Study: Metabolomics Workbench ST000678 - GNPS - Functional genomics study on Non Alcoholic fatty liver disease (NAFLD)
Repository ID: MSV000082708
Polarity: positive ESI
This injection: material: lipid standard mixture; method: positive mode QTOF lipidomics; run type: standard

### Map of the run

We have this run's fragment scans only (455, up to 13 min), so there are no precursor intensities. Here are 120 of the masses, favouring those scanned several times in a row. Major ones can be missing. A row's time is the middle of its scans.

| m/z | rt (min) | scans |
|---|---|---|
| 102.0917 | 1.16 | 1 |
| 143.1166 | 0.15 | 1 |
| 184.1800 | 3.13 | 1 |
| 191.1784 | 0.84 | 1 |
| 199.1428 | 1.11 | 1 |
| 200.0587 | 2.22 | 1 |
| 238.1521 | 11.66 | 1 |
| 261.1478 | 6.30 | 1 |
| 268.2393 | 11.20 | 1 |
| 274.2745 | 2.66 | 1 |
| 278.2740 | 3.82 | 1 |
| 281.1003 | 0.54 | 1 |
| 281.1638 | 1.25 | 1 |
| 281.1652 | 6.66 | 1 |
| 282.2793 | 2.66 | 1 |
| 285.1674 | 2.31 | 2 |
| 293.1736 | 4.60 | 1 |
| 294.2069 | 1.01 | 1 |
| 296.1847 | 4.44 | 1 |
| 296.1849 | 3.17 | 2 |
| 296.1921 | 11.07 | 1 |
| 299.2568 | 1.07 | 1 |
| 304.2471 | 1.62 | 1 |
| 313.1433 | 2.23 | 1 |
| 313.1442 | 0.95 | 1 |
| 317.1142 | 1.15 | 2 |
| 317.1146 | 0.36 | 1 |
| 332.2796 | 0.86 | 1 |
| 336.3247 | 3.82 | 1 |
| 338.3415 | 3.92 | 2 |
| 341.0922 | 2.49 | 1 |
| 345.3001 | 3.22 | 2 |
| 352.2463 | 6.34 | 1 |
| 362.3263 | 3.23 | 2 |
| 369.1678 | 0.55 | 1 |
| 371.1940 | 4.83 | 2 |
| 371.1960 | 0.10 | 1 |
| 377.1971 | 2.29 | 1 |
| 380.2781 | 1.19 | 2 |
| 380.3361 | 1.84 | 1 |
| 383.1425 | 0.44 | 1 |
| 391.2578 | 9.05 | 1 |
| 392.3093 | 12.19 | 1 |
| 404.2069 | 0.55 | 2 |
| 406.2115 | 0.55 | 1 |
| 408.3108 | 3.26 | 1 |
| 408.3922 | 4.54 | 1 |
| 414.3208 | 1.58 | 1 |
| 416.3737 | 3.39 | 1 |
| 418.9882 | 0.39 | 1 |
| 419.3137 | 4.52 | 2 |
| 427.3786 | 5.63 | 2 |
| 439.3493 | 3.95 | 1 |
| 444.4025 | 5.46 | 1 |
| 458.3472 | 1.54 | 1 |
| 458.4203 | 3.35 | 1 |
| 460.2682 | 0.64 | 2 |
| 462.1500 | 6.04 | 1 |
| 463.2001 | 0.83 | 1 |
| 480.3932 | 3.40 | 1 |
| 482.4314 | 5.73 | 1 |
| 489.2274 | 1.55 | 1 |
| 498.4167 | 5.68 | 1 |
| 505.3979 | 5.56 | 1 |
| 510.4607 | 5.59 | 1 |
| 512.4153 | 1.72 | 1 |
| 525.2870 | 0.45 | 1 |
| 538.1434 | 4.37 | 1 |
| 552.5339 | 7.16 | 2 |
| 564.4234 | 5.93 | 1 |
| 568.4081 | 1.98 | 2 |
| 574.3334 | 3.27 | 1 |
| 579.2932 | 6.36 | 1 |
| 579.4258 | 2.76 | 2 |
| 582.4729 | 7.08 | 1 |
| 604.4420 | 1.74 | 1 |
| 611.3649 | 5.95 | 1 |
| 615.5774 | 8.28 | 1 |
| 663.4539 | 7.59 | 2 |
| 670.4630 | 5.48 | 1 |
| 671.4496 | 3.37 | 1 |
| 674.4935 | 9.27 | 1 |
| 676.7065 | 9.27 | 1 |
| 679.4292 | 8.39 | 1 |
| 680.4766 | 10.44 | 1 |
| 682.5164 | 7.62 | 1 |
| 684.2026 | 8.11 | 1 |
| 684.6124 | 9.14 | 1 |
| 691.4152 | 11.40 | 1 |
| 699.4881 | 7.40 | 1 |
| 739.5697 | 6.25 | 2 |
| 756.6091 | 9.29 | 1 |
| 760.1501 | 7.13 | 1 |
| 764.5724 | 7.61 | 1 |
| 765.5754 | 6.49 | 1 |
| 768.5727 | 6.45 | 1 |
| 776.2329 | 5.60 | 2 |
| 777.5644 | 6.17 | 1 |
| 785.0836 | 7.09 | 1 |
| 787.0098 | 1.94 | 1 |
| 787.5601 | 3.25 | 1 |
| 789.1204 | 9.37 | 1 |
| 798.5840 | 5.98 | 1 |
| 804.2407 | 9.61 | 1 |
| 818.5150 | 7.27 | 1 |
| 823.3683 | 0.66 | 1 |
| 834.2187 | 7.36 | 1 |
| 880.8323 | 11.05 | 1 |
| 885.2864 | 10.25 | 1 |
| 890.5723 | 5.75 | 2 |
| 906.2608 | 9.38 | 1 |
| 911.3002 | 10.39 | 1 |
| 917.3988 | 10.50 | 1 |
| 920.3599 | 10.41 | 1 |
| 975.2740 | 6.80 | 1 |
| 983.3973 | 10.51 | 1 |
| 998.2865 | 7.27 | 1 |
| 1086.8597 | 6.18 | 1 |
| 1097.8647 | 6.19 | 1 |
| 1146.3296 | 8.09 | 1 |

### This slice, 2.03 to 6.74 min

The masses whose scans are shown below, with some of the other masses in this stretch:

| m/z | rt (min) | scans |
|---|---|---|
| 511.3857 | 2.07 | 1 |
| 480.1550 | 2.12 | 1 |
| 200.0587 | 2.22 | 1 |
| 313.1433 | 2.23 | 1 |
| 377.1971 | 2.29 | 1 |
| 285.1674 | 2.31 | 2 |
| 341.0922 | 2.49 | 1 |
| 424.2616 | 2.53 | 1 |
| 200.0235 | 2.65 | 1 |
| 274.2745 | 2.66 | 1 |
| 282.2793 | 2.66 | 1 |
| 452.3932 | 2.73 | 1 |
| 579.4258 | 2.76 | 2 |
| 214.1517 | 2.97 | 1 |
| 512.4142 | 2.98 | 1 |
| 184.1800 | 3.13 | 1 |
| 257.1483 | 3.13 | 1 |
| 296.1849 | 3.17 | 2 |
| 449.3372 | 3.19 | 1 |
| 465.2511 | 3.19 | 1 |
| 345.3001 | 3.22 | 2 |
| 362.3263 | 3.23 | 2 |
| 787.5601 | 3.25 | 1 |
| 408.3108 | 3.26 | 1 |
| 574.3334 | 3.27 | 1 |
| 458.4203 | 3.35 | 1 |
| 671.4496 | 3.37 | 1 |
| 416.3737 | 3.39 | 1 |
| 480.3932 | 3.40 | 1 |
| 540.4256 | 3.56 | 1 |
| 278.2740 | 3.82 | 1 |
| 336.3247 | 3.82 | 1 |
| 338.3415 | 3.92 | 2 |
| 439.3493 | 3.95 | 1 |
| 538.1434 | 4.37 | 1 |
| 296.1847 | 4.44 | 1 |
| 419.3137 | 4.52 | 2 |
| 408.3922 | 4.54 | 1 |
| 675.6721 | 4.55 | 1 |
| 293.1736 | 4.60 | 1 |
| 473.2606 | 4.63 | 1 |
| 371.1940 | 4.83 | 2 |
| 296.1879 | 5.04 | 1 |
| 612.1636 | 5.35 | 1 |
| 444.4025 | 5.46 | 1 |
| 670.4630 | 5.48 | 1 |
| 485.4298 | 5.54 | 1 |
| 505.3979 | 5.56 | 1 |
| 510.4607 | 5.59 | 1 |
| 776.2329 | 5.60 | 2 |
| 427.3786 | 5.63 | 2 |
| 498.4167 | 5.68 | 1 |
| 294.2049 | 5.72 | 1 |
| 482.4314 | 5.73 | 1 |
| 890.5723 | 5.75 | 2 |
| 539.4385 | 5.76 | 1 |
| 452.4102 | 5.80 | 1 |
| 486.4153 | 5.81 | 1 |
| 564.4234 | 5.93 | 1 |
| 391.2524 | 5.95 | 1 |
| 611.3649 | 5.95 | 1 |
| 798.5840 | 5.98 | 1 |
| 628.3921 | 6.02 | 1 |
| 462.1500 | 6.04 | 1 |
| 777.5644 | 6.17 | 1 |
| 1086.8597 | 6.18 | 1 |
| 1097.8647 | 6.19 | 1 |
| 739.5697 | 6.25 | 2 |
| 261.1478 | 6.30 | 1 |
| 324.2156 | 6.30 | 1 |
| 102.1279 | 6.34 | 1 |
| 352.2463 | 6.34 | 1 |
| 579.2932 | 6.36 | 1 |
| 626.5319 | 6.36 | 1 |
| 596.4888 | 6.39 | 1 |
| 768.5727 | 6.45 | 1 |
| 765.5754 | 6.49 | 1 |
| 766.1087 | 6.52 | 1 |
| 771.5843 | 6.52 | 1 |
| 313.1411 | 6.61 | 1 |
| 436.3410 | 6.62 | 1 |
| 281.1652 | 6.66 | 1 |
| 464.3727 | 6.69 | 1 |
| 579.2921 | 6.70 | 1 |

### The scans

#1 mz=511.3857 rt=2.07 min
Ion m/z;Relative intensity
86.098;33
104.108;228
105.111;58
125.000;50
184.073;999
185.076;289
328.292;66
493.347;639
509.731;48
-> Likely formula C25H52NO6P ([M+NH4]+, ion C25H56N2O6P+). Estimated probability 0.75.
Peaks: 104.108 C5H14NO+; 125.000 C2H6O4P+; 184.073 C5H15NO4P+

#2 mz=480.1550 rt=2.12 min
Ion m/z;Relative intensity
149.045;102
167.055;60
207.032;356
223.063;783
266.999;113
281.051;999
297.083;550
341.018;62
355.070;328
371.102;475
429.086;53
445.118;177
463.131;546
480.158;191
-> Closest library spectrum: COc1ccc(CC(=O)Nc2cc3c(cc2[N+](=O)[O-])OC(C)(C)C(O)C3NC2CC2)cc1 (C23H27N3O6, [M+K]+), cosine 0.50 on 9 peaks; too weak to name it. Losses from the precursor: NH3 to 463.131, H2O + NH3 to 445.118.

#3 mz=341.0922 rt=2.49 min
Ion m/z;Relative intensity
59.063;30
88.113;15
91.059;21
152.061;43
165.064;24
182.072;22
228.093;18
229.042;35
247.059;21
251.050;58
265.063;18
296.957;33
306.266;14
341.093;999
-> Likely formula C19H17O4P ([M+H]+, ion C19H18O4P+).

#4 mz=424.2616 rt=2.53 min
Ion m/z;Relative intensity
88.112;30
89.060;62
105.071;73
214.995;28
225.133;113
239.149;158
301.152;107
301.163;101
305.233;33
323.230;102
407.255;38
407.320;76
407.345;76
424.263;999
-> By mass alone: 89.060 C4H9O2+, 88.112 C5H14N+. Possible markers: 89.060 (polyethylene glycol unit).

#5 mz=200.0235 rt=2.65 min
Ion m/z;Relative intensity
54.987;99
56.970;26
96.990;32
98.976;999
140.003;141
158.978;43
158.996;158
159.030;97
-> Probably not a sample metabolite as such: calcium adduct ion, CaC6H10NO4+. Estimated probability 0.80.

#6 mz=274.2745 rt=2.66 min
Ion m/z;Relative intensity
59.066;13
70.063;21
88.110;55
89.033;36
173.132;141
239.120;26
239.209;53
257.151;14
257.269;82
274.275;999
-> Best ion formula, uncertain: C16H36NO2+.

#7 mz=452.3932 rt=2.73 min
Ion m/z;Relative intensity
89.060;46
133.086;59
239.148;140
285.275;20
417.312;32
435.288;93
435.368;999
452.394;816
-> Tentatively CCCCCCCCCCCCCCOCCOCCOCCOCCOCCO or a related isomer (C24H50O6, [M+NH4]+). Estimated probability 0.63. Likely class: Organooxygen compounds.
Peaks: 239.148 C10H23O6+; 435.368 C24H51O6+ loss of NH3; 452.394 C24H54NO6+ (precursor)

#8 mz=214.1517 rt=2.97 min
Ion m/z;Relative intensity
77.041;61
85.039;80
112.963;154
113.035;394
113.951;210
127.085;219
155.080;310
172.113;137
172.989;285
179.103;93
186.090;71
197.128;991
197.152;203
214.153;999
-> Losses from the precursor: C3H9N to 155.080.

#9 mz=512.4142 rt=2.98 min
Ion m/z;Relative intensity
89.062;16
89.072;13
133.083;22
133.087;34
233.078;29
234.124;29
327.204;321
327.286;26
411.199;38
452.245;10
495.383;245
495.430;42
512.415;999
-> Best ion formula, uncertain: C26H58NO8+. This spectrum alone may not be enough to confirm it. Estimated probability 0.67.
Peaks: 133.087 C6H13O3+; 327.204 C14H31O8+; 512.415 C26H58NO8+ (precursor)
Structure candidates for C26H54O8 [M+NH4]+, most likely first: Dodecylheptaglycol, CCCCCCCCCCCCOCCOCCOCCOCCOCCOCCOCCO, p=0.39; other, p=0.61

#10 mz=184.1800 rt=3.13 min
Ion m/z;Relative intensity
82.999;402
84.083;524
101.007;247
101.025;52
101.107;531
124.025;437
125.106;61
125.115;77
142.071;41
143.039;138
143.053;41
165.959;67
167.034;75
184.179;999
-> Best ion formula, uncertain: C10H22N3+. This ion alone may not settle the call.

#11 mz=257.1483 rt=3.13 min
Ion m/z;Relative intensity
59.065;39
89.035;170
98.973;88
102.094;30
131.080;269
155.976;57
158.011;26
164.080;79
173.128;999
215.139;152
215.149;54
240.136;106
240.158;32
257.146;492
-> Best ion formula, uncertain: C15H22NaO2+. This ion alone may not settle the call.

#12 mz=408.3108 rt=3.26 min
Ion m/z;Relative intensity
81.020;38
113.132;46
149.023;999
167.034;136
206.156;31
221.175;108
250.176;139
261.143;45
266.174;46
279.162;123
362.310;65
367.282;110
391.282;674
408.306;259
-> Likely formula C24H38O4 ([M+NH4]+, ion C24H42NO4+). Estimated probability 0.87. Likely class: Benzene and substituted derivatives.
Peaks: 113.132 C8H17+; 149.023 C8H5O3+; 167.034 C8H7O4+; 221.175 C11H25O4+; 266.174 C15H24NO3+; 367.282 C22H39O4+ loss of C2H3N; 391.282 C24H39O4+ loss of NH3; 408.306 C24H42NO4+ (precursor)

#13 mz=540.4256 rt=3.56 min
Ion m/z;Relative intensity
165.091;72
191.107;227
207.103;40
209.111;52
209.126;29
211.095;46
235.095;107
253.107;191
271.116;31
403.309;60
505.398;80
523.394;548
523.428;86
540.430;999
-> Best ion formula, uncertain: C31H58NO6+. Estimated probability 0.69.
Peaks: 165.091 C10H13O2+; 191.107 C12H15O2+; 207.103 C12H15O3+; 211.095 C11H15O4+; 235.095 C13H15O4+; 253.107 C13H17O5+; 271.116 C13H19O6+; 403.309 C22H43O6+; 523.394 C31H55O6+ loss of NH3; 540.430 C31H58NO6+ (precursor)

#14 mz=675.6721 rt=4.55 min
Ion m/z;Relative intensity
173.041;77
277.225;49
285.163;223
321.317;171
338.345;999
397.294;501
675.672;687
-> A weak lead: FA 22:1 amide, C22H43NO, [2M+H]+. This ion alone may not settle the call. Estimated probability 0.56.
Peaks: 277.225 C17H29N2O+; 321.317 C22H41O+; 338.345 C22H44NO+; 675.672 C44H87N2O2+ (precursor)

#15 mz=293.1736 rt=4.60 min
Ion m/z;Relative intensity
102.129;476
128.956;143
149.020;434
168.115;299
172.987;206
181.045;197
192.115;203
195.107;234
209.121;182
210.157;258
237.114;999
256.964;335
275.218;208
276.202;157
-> Best ion formula, uncertain: C17H25O4+. Possibly formed in the source.

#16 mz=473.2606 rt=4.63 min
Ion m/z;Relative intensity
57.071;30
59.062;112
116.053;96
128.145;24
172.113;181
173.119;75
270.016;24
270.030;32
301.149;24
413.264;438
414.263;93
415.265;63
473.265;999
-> Candidate ion formulas, none certain: C30H37N2OS+, score 0.32. By mass alone: 57.071 C4H9+.

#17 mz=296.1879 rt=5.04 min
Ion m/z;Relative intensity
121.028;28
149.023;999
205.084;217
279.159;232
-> [M+NH4]+ of C16H22O4; probably Dibutyl phthalate, CCCCOC(=O)c1ccccc1C(=O)OCCCC or a near isomer. Estimated probability 0.90.
Peaks: 149.023 C8H5O3+; 279.159 C16H23O4+ loss of NH3
Structure candidates for C16H22O4 [M+NH4]+, most likely first: Dibutyl phthalate, CCCCOC(=O)c1ccccc1C(=O)OCCCC, p=0.45; Diisobutyl phthalate, CC(C)COC(=O)c1ccccc1C(=O)OCC(C)C, p=0.03; other, p=0.52

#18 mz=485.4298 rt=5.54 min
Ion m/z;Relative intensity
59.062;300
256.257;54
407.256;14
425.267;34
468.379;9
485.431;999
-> Best ion formula, uncertain: C28H57N2O4+. This ion alone may not settle the call.

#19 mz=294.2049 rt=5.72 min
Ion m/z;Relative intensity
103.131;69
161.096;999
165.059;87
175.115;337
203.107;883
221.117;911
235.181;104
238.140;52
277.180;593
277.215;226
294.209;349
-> Candidate ion formulas, none certain: C17H28NO3+, score 0.68. If C17H28NO3+: fragments: 277.180 C17H25O3+, 221.117 C13H17O3+, 161.096 C11H13O+. Losses from the precursor: NH3 to 277.180.

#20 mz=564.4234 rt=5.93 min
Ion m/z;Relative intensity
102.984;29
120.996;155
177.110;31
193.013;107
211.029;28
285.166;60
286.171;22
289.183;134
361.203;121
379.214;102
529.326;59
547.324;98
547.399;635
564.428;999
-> Tentatively Propanoic acid, 3,3'-sulfonylbis-, didodecyl ester, CCCCCCCCCCCCOC(=O)CCS(=O)(=O)CCC(=O)OCCCCCCCCCCCC or a related isomer (C30H58O6S, [M+NH4]+). Estimated probability 0.59.
Peaks: 102.984 C3H3O2S+; 120.996 C3H5O3S+; 211.029 C6H11O6S+; 289.183 C15H29O3S+; 379.214 C18H35O6S+; 547.399 C30H59O6S+ loss of NH3; 564.428 C30H62NO6S+ (precursor)

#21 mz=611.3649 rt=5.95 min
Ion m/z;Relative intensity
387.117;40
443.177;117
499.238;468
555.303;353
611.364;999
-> Best ion formula, uncertain: C40H52O3P+. Estimated probability 0.66.
Peaks: 387.117 C24H20O3P+; 443.177 C28H28O3P+; 499.238 C32H36O3P+; 555.303 C36H44O3P+ loss of C4H8; 611.364 C40H52O3P+ (precursor)
Structure candidates for C40H51O3P [M+H]+, most likely first: CC(C)(C)c1ccc(OP(Oc2ccc(-c3ccccc3)cc2)Oc2ccc(C(C)(C)C)cc2C(C)(C)C)c(C(C)(C)C)c1 (in silico), p=0.10; other, p=0.90

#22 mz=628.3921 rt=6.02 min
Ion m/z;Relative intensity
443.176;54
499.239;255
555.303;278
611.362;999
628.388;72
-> Candidate ion formulas, none certain: C29H58NO13+, score 0.20; C47H50N+, score 0.10. Losses from the precursor: NH3 to 611.362.

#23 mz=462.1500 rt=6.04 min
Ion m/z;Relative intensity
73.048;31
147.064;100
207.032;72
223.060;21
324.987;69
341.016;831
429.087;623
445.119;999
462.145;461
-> Reads as siloxane background ion. Estimated probability 0.95.

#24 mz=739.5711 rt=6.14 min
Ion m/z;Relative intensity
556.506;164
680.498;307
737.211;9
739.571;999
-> Likely formula C40H81N2O6P ([M+Na]+, ion C40H81N2NaO6P+). Estimated probability 0.89. Likely class: Sphingolipids.
Peaks: 680.498 C37H72NNaO6P+ loss of C3H9N; 739.571 C40H81N2NaO6P+ (precursor)

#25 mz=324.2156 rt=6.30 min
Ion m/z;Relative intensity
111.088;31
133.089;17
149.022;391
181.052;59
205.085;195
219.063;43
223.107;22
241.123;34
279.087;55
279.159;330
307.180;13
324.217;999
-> Candidate ion formulas, none certain: C18H30NO4+, score 0.55. If C18H30NO4+: assigned ions: 279.159 C16H23O4+, 149.022 C8H5O3+. Losses from the precursor: C2H7N to 279.159.

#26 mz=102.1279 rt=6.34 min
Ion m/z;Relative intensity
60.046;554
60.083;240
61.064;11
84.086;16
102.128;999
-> Best ion formula, uncertain: C6H16N+.

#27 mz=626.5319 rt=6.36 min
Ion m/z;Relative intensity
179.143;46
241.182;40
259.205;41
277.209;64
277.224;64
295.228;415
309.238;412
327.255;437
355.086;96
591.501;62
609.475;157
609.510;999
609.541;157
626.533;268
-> Ion formula C37H72NO6+; adduct and structure open. Estimated probability 0.92. Likely class: Glycerolipids. This scan alone may not settle the call.
Peaks: 179.143 C12H19O+; 259.205 C18H27O+; 295.228 C18H31O3+; 591.501 C37H67O5+ loss of H2O + NH3; 609.510 C37H69O6+ loss of NH3; 626.533 C37H72NO6+ (precursor)

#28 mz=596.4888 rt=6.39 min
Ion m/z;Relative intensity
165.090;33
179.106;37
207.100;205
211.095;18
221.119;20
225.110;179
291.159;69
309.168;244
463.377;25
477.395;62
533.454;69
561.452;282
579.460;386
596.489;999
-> Best ion formula, uncertain: C35H66NO6+. Estimated probability 0.66.
Peaks: 165.090 C10H13O2+; 179.106 C11H15O2+; 207.100 C12H15O3+; 211.095 C11H15O4+; 225.110 C12H17O4+; 291.159 C17H23O4+; 309.168 C17H25O5+; 463.377 C29H51O4+; 477.395 C30H53O4+; 533.454 C34H61O4+ loss of CH5NO2; 561.452 C35H61O5+ loss of H2O + NH3; 579.460 C35H63O6+ loss of NH3; 596.489 C35H66NO6+ (precursor)

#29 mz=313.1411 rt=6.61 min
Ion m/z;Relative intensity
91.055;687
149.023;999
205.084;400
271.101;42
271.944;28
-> [M+H]+ of C19H20O4; probably Benzyl butyl phthalate, CCCCOC(=O)c1ccccc1C(=O)OCc1ccccc1 or a near isomer. Estimated probability 0.81. Likely class: Benzene and substituted derivatives.
Peaks: 91.055 C7H7+; 149.023 C8H5O3+
Structure candidates for C19H20O4 [M+H]+, most likely first: Benzyl butyl phthalate, CCCCOC(=O)c1ccccc1C(=O)OCc1ccccc1, p=0.45; other, p=0.55

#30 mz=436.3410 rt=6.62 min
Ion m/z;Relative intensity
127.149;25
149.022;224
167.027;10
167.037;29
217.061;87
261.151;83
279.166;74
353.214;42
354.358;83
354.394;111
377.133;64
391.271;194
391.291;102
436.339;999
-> Likely formula C26H42O4 ([M+NH4]+, ion C26H46NO4+).

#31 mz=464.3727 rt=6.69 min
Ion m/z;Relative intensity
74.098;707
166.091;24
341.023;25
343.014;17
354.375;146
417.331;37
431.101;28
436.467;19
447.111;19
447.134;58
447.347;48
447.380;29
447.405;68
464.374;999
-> Best ion formula, uncertain: C28H50NO4+. Estimated probability 0.74. Likely class: Steroids and steroid derivatives. This scan alone may not settle the call.
Peaks: 74.098 C4H12N+; 447.347 C28H47O4+ loss of NH3; 464.374 C28H50NO4+ (precursor)

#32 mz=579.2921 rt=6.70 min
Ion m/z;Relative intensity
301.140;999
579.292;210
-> Best ion formula, uncertain: C32H44NaO8+. This scan alone may not settle the call. Estimated probability 0.80.
Peaks: 301.140 C16H22NaO4+; 579.292 C32H44NaO8+ (precursor)

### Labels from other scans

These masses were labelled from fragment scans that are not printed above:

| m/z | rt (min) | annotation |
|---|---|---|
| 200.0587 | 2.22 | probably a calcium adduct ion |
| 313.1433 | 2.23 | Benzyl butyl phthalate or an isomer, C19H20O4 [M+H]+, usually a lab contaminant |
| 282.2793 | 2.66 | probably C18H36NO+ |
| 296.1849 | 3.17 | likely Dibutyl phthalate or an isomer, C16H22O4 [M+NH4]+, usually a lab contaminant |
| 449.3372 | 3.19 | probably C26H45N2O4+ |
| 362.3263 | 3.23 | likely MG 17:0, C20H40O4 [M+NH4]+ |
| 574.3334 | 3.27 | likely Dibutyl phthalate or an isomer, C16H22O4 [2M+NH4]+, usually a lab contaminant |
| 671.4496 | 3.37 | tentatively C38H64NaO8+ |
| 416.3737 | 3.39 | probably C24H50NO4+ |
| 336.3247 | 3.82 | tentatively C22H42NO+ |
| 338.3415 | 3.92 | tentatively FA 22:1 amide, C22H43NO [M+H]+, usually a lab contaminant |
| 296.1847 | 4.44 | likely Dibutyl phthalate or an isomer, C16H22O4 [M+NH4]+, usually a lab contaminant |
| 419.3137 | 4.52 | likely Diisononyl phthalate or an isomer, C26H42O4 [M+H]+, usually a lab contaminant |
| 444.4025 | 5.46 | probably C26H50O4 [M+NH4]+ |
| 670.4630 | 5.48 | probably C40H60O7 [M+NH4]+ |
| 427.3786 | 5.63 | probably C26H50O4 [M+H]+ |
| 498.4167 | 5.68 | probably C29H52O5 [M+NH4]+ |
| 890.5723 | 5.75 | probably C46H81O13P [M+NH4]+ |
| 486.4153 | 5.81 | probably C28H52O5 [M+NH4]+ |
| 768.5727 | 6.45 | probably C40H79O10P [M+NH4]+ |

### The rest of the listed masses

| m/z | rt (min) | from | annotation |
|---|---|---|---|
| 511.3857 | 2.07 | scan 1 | probably C25H52NO6P [M+NH4]+ |
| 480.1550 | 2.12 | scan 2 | no label |
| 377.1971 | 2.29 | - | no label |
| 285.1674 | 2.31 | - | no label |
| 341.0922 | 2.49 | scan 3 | probably C19H17O4P [M+H]+ |
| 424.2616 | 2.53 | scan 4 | no label |
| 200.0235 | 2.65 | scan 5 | probably a calcium adduct ion |
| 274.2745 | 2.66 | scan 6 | tentatively C16H36NO2+ |
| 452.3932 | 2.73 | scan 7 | tentatively CCCCCCCCCCCCCCOCCOCCOCCOCCOCCO or an isomer, C24H50O6 [M+NH4]+, usually a lab contaminant |
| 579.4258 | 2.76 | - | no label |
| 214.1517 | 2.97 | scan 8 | no label |
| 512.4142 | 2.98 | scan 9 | tentatively C26H58NO8+ |
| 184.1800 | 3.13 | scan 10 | tentatively C10H22N3+ |
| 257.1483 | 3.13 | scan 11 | tentatively C15H22NaO2+ |
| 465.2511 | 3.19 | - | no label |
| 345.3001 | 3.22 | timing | probably [M+H]+ of the molecule that gives 362.3263 (likely MG 17:0) |
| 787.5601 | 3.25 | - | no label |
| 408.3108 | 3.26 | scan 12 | probably C24H38O4 [M+NH4]+ |
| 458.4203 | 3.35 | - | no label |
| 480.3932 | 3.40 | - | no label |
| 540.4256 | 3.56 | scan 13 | tentatively C31H58NO6+ |
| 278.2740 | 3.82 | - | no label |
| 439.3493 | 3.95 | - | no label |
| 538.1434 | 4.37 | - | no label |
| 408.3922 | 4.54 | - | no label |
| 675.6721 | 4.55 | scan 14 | tentatively FA 22:1 amide, C22H43NO [2M+H]+, usually a lab contaminant |
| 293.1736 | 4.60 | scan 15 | tentatively C17H25O4+ |
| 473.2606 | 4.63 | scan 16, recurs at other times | no label (perhaps background, or a peak's tail) |
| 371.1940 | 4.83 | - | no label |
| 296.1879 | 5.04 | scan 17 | likely Dibutyl phthalate or an isomer, C16H22O4 [M+NH4]+, usually a lab contaminant |
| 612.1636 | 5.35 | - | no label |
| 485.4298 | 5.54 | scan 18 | tentatively C28H57N2O4+ |
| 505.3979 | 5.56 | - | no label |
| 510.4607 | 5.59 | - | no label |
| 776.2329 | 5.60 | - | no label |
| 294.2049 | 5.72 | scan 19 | no label |
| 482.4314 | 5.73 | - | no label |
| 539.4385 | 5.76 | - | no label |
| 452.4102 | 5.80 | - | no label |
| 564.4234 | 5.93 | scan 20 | tentatively Propanoic acid, 3,3'-sulfonylbis-, didodecyl ester or an isomer, C30H58O6S [M+NH4]+, usually a lab contaminant |
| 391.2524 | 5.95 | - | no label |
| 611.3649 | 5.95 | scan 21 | tentatively C40H52O3P+ |
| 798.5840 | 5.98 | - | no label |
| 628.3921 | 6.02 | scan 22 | no label |
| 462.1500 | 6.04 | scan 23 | probably a siloxane background ion |
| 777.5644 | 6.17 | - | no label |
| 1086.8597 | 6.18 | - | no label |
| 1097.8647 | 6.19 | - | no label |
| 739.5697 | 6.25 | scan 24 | probably C40H81N2O6P [M+Na]+ |
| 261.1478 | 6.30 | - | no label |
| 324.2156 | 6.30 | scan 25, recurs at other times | no label (perhaps background, or a peak's tail) |
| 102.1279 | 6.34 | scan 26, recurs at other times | tentatively C6H16N+ (perhaps background, or a peak's tail) |
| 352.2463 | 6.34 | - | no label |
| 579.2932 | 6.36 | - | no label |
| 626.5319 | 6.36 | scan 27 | probably C37H72NO6+ |
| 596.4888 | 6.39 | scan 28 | tentatively C35H66NO6+ |
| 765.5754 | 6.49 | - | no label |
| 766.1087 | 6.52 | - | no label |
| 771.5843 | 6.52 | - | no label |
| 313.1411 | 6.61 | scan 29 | likely Benzyl butyl phthalate or an isomer, C19H20O4 [M+H]+, usually a lab contaminant |
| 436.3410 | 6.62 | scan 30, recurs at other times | probably C26H42O4 [M+NH4]+ (perhaps background, or a peak's tail) |
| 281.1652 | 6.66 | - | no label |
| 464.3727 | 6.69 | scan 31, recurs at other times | tentatively C28H50NO4+ (perhaps background, or a peak's tail) |
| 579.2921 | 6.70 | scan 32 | tentatively C32H44NaO8+ |

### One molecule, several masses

- At 3.23 min, 2 masses probably come from one molecule, likely MG 17:0 (C20H40O4): 362.3263 [M+NH4]+ and 345.3001 [M+H]+.